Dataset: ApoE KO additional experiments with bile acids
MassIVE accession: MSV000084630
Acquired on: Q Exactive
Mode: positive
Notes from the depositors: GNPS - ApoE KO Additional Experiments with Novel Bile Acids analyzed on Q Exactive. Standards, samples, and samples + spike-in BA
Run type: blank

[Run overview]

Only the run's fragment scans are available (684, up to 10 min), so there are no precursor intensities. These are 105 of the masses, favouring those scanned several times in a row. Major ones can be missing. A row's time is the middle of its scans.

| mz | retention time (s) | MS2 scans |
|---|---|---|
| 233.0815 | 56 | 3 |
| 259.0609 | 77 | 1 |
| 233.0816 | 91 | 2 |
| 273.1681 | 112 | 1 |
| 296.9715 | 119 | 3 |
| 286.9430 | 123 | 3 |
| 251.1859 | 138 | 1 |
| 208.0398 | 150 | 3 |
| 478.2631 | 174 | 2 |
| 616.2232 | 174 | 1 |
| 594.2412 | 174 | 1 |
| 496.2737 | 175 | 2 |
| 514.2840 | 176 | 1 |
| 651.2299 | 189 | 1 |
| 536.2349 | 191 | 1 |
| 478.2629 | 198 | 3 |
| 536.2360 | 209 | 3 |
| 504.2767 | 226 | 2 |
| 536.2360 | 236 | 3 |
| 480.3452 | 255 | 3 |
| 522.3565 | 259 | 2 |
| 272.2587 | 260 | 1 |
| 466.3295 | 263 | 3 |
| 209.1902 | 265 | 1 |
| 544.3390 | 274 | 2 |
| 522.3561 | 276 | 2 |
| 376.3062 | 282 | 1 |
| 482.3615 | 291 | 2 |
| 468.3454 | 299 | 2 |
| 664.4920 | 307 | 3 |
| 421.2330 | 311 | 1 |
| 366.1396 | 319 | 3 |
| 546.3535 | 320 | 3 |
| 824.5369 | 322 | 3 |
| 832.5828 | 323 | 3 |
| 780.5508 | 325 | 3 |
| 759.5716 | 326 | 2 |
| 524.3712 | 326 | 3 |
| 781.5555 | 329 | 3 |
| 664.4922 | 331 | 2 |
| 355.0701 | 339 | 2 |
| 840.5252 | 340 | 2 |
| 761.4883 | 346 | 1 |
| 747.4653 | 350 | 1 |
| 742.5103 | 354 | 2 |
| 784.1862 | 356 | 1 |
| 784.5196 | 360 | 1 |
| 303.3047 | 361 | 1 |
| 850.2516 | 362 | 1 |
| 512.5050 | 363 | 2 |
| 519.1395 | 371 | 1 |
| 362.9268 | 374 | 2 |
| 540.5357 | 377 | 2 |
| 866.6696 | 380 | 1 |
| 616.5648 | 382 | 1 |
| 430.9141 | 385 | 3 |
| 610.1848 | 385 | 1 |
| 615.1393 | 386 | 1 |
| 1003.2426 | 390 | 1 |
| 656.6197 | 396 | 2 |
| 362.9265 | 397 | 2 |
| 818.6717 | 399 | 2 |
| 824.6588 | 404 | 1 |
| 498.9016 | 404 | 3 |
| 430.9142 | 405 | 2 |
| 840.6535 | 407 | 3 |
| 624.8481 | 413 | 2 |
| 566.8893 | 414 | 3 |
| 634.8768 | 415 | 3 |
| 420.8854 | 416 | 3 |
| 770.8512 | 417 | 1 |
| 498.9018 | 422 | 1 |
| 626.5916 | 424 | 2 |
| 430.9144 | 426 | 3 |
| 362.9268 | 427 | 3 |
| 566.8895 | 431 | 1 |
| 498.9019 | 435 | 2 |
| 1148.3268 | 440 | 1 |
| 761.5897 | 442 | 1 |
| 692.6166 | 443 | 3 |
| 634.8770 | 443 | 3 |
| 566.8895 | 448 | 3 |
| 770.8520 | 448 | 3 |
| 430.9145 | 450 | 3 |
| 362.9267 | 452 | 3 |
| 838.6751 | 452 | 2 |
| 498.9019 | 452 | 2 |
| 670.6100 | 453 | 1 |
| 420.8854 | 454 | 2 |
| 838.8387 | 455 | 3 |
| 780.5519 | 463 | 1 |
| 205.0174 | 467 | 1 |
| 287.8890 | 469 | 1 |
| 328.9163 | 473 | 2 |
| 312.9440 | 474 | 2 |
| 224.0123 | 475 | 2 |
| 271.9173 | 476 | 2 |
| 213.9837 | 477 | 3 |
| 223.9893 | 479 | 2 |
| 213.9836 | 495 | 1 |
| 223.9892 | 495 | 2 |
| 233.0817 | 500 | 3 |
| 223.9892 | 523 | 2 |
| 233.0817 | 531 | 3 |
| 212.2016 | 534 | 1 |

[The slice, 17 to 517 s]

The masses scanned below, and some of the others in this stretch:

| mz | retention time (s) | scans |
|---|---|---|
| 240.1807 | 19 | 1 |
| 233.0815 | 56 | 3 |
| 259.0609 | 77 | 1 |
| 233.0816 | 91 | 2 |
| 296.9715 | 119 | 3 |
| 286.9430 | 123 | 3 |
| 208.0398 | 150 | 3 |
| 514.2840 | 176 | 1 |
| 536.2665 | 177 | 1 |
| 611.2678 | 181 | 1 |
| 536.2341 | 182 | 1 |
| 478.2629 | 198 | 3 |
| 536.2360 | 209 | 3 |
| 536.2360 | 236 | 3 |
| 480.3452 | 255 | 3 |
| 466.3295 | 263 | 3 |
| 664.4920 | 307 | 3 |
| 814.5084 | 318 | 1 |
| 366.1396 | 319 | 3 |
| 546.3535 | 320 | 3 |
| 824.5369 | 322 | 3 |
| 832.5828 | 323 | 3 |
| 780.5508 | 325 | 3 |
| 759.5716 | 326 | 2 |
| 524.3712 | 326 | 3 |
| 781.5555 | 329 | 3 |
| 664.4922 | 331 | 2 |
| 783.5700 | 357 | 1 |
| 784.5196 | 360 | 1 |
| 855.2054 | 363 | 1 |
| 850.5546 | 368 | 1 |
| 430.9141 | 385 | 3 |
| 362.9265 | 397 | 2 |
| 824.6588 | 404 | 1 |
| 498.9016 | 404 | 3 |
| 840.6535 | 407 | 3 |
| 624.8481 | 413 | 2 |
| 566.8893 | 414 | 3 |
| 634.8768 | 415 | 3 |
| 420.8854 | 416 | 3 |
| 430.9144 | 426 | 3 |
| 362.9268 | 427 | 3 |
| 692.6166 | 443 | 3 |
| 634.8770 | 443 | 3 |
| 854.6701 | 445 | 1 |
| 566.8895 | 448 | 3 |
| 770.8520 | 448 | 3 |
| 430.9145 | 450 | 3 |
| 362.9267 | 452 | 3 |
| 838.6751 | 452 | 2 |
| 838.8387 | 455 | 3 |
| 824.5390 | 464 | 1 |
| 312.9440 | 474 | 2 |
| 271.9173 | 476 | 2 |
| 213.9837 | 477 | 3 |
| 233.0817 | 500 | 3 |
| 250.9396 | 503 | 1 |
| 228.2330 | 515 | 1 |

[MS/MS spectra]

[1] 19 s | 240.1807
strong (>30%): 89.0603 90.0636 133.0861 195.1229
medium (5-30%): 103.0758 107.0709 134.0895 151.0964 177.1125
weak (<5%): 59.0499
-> [M+NH4]+ of C10H22O5, probably 3,6,9,12-Tetraoxatetradecan-1-ol, CCOCCOCCOCCOCCO. Estimated probability 0.75.
Chance of each structure for C10H22O5 [M+NH4]+:
  0.75 3,6,9,12-Tetraoxatetradecan-1-ol, CCOCCOCCOCCOCCO
  0.25 other
Peak formulas, by exact mass:
  59.0499 C3H7O+
  89.0603 C4H9O2+
  103.0758 C5H11O2+ (*COCCOCC)
  107.0709 C4H11O3+ (*OCCOCCO)
  151.0964 C6H15O4+ (*OCCOCCOCCO)
  177.1125 C8H17O4+
  195.1229 C8H19O5+ loss of C2H7N

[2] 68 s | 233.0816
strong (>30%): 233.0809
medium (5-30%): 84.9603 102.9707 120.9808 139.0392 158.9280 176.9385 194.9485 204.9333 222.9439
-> No formula scored well. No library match.

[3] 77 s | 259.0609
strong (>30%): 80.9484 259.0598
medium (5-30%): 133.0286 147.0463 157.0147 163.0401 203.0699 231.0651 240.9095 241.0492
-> Tentative composition C14H11O5+. The call may need more than this one scan.

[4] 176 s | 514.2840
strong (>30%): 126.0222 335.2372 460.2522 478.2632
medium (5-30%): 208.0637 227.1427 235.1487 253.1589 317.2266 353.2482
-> [M+H]+ of C26H43NO7S; best candidate, uncertain: 7-oxo-taurodeoxycholate, CC(CCC(=O)NCCS(=O)(=O)O)C1CCC2C3C(=O)CC4CC(O)CCC4(C)C3CC(O)C12C. Estimated probability 0.53.
Chance of each structure for C26H43NO7S [M+H]+:
  0.53 7-oxo-taurodeoxycholate, CC(CCC(=O)NCCS(=O)(=O)O)C1CCC2C3C(=O)CC4CC(O)CCC4(C)C3CC(O)C12C
  0.47 other
Peak formulas, by exact mass:
  126.0222 C2H8NO3S+
  208.0637 C7H14NO4S+
  227.1427 C16H19O+
  235.1487 C18H19+
  253.1589 C18H21O+
  317.2266 C24H29+
  335.2372 C24H31O+
  353.2482 C24H33O2+
  460.2522 C26H38NO4S+ loss of 3 H2O
  478.2632 C26H40NO5S+ loss of 2 H2O

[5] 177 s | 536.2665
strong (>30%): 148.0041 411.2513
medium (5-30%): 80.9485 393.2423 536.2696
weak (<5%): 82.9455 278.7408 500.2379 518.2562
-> Elutes with scan 4, and together they fit one molecule, C26H43NO7S, as [M+H]+ there and [M+Na]+ here. Without that clue: Likely CC(CCC(=O)NCCS(=O)(=O)O)C1CCC2C3C(O)CC4CC(=O)CCC4(C)C3CC(O)C12C or a close isomer (C26H43NO7S, [M+Na]+). Estimated probability 0.79.
Chance of each structure for C26H43NO7S [M+Na]+:
  0.29 CC(CCC(=O)NCCS(=O)(=O)O)C1CCC2C3C(O)CC4CC(=O)CCC4(C)C3CC(O)C12C
  0.71 other
Peak formulas, by exact mass:
  411.2513 C24H36NaO4+
  518.2562 C26H41NNaO6S+ loss of H2O
  536.2696 C26H43NNaO7S+ (precursor)

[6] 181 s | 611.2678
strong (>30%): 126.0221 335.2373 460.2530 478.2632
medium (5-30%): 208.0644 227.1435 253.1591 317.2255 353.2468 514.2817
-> Ion C26H47N2O10S2+, likely [M+NH4]+ of C26H43NO10S2; structure open. Estimated probability 0.80.
Peak formulas, by exact mass:
  126.0221 C2H8NO3S+
  208.0644 C7H14NO4S+
  227.1435 C16H19O+
  460.2530 C22H38NO9+

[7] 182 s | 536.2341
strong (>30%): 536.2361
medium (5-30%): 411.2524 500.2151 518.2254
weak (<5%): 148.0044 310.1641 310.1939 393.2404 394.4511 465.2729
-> Neutral losses: H2O to 518.2254, 2 H2O to 500.2151. No formula scored well. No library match.

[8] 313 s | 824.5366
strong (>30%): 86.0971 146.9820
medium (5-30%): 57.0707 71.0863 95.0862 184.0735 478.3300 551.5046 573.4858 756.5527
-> Low-mass fragments fit 95.0862 C7H11+, 86.0971 C5H12N+, 71.0863 C5H11+, 57.0707 C4H9+. No formula scored well. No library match.

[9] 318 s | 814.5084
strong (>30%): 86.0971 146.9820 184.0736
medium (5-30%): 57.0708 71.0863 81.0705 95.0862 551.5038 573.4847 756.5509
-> Low-mass fragments fit 95.0862 C7H11+, 86.0971 C5H12N+, 81.0705 C6H9+, 71.0863 C5H11+, 57.0708 C4H9+. No formula scored well. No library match.

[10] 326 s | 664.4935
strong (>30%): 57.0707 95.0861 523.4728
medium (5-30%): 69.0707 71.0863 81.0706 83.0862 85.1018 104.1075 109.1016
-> The ion is C35H71NO8P+. Estimated probability 1.00. Likely class: Glycerophospholipids.
Peak formulas, by exact mass:
  57.0707 C4H9+
  69.0707 C5H9+
  71.0863 C5H11+
  81.0706 C6H9+
  83.0862 C6H11+
  85.1018 C6H13+
  95.0861 C7H11+
  104.1075 C5H14NO+
  109.1016 C8H13+
  523.4728 C33H63O4+

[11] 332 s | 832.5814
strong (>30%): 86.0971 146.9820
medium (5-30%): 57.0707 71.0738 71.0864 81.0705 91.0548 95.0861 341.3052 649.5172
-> Ion C46H84NNaO8P+, likely [M+Na]+ of C46H84NO8P; structure open. Estimated probability 0.85.
Peak formulas, by exact mass:
  57.0707 C4H9+
  71.0864 C5H11+
  81.0705 C6H9+
  86.0971 C5H12N+
  91.0548 C7H7+
  95.0861 C7H11+
  146.9820 C2H5NaO4P+
  341.3052 C21H41O3+

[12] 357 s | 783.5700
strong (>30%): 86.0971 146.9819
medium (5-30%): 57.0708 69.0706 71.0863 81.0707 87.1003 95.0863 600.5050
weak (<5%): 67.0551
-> Likely the lipid PC 34:1 (C42H82NO8P, [M+Na]+). What was isolated is the M+1 isotope of that ion. Estimated probability 0.79.

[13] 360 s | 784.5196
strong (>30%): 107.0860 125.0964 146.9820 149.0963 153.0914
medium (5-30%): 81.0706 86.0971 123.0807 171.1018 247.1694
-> Tentatively COC1CC(CC2CCC(C)C(C(C)C(=O)O)O2)OC2(OC(C)(C3CCC(C)(C4OC(C5OC(O)(COC(C)=O)C(C)CC5C)CC4C)O3)CC2C)C1C or a related isomer (C42H70O12, [M+NH4]+). Estimated probability 0.52.
Chance of each structure for C42H70O12 [M+NH4]+:
  0.39 COC1CC(CC2CCC(C)C(C(C)C(=O)O)O2)OC2(OC(C)(C3CCC(C)(C4OC(C5OC(O)(COC(C)=O)C(C)CC5C)CC4C)O3)CC2C)C1C
  0.61 other
Peak formulas, by exact mass:
  81.0706 C6H9+
  107.0860 C8H11+
  123.0807 C8H11O+
  125.0964 C8H13O+
  149.0963 C10H13O+
  153.0914 C9H13O2+
  171.1018 C9H15O3+
  247.1694 C16H23O2+

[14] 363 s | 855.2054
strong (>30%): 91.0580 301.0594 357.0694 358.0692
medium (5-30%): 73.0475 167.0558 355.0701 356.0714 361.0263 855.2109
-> No formula scored well. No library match.

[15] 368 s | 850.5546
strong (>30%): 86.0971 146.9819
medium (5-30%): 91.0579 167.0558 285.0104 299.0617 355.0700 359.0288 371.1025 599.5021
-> Low-mass fragments fit 86.0971 C5H12N+. No formula scored well. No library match.

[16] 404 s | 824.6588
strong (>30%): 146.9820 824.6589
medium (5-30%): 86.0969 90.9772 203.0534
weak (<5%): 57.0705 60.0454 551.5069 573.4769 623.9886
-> Tentative composition C46H91NNaO9+. Another ion of the same compound would help confirm this.

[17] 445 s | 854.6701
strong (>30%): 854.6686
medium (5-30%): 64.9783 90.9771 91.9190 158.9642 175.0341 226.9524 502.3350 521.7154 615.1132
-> The ion is C47H93NNaO10+. Another ion of the same compound would help confirm this.

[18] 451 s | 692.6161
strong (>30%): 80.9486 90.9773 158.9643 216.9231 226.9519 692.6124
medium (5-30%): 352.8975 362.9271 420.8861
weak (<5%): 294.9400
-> Likely inorganic or metal-containing ion. Estimated probability 0.80.

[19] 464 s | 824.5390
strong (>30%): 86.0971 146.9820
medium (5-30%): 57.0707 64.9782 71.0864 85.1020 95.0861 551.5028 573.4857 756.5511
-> Low-mass fragments fit 95.0861 C7H11+, 86.0971 C5H12N+, 85.1020 C6H13+, 71.0864 C5H11+, 57.0707 C4H9+. No formula scored well. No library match.

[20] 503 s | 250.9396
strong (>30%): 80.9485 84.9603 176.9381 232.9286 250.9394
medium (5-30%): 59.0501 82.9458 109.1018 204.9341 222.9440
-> Neutral losses: H2O to 232.9286, CO to 222.9440, CH2O2 to 204.9341. No formula scored well. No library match.

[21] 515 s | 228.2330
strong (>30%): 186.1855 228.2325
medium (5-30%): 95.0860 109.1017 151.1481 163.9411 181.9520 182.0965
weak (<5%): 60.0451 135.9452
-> Tentative composition C14H30NO+. The call may need more than this one scan. Estimated probability 0.78.
Chance of each structure for C14H29NO [M+H]+:
  0.14 N-propan-2-ylundecanamide, CCCCCCCCCCC(=O)NC(C)C
  0.05 N-propylundecanamide, CCCCCCCCCCC(=O)NCCC
  0.03 NN-Dimethyllauramide, CCCCCCCCCCCC(=O)N(C)C
  0.78 other
Peak formulas, by exact mass:
  60.0451 C2H6NO+
  95.0860 C7H11+
  109.1017 C8H13+
  151.1481 C11H19+
  186.1855 C11H24NO+ loss of C3H6
  228.2325 C14H30NO+ (precursor)

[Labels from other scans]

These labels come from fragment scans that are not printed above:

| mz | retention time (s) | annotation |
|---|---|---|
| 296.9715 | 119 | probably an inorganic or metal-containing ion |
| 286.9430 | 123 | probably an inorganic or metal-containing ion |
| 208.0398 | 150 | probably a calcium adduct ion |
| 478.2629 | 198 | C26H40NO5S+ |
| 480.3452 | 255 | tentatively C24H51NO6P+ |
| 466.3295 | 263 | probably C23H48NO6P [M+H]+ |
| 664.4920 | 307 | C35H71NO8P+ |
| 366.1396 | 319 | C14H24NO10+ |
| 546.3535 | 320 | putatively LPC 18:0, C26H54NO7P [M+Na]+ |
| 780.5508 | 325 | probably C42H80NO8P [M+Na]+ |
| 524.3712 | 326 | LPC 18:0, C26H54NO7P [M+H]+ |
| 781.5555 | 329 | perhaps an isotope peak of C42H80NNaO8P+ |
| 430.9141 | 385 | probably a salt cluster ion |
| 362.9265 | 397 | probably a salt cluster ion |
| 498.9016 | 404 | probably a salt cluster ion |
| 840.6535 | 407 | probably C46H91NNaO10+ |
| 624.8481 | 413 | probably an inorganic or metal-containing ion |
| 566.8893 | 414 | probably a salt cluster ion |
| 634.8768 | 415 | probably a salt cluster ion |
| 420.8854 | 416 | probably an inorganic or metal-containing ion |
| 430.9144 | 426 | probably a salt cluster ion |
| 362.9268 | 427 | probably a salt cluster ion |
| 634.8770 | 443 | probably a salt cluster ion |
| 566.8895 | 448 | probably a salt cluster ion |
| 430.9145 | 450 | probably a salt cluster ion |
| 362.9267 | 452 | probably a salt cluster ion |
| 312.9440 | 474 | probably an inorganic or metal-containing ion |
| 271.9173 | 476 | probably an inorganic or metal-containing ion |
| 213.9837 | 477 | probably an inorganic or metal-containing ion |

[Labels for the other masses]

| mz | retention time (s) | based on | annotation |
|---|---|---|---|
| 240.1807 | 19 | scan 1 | likely 3,6,9,12-Tetraoxatetradecan-1-ol, C10H22O5 [M+NH4]+, usually a lab contaminant |
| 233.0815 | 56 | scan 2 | not assigned |
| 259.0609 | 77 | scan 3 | tentatively C14H11O5+ |
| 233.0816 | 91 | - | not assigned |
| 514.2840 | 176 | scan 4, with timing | tentatively 7-oxo-taurodeoxycholate, C26H43NO7S [M+H]+, though it may just be [M+H]+ of the molecule that gives 536.2665 (C26H43NO7S) |
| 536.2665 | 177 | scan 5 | likely CC(CCC(=O)NCCS(=O)(=O)O)C1CCC2C3C(O)CC4CC(=O)CCC4(C)C3CC(O)C12C or an isomer, C26H43NO7S [M+Na]+ |
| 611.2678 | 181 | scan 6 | probably C26H43NO10S2 [M+NH4]+ |
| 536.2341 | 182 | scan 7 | not assigned |
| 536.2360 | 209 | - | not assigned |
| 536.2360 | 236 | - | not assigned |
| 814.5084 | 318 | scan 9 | not assigned |
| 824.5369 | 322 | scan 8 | not assigned |
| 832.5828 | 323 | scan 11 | probably C46H84NO8P [M+Na]+ |
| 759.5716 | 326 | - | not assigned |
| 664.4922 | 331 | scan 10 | C35H71NO8P+ |
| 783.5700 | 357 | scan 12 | perhaps an isotope peak of C42H82NNaO8P+ |
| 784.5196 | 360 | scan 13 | tentatively COC1CC(CC2CCC(C)C(C(C)C(=O)O)O2)OC2(OC(C)(C3CCC(C)(C4OC(C5OC(O)(COC(C)=O)C(C)CC5C)CC4C)O3)CC2C)C1C or an isomer, C42H70O12 [M+NH4]+ |
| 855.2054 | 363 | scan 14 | not assigned |
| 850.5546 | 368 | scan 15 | not assigned |
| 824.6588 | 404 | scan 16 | tentatively C46H91NNaO9+ |
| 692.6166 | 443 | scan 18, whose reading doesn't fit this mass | not assigned |
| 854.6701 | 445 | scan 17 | probably C47H93NNaO10+ |
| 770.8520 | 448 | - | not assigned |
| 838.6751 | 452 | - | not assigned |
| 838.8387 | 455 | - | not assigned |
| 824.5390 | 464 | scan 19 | not assigned |
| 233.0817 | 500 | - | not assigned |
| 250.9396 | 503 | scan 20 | not assigned |
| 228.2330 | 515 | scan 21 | tentatively C14H30NO+ |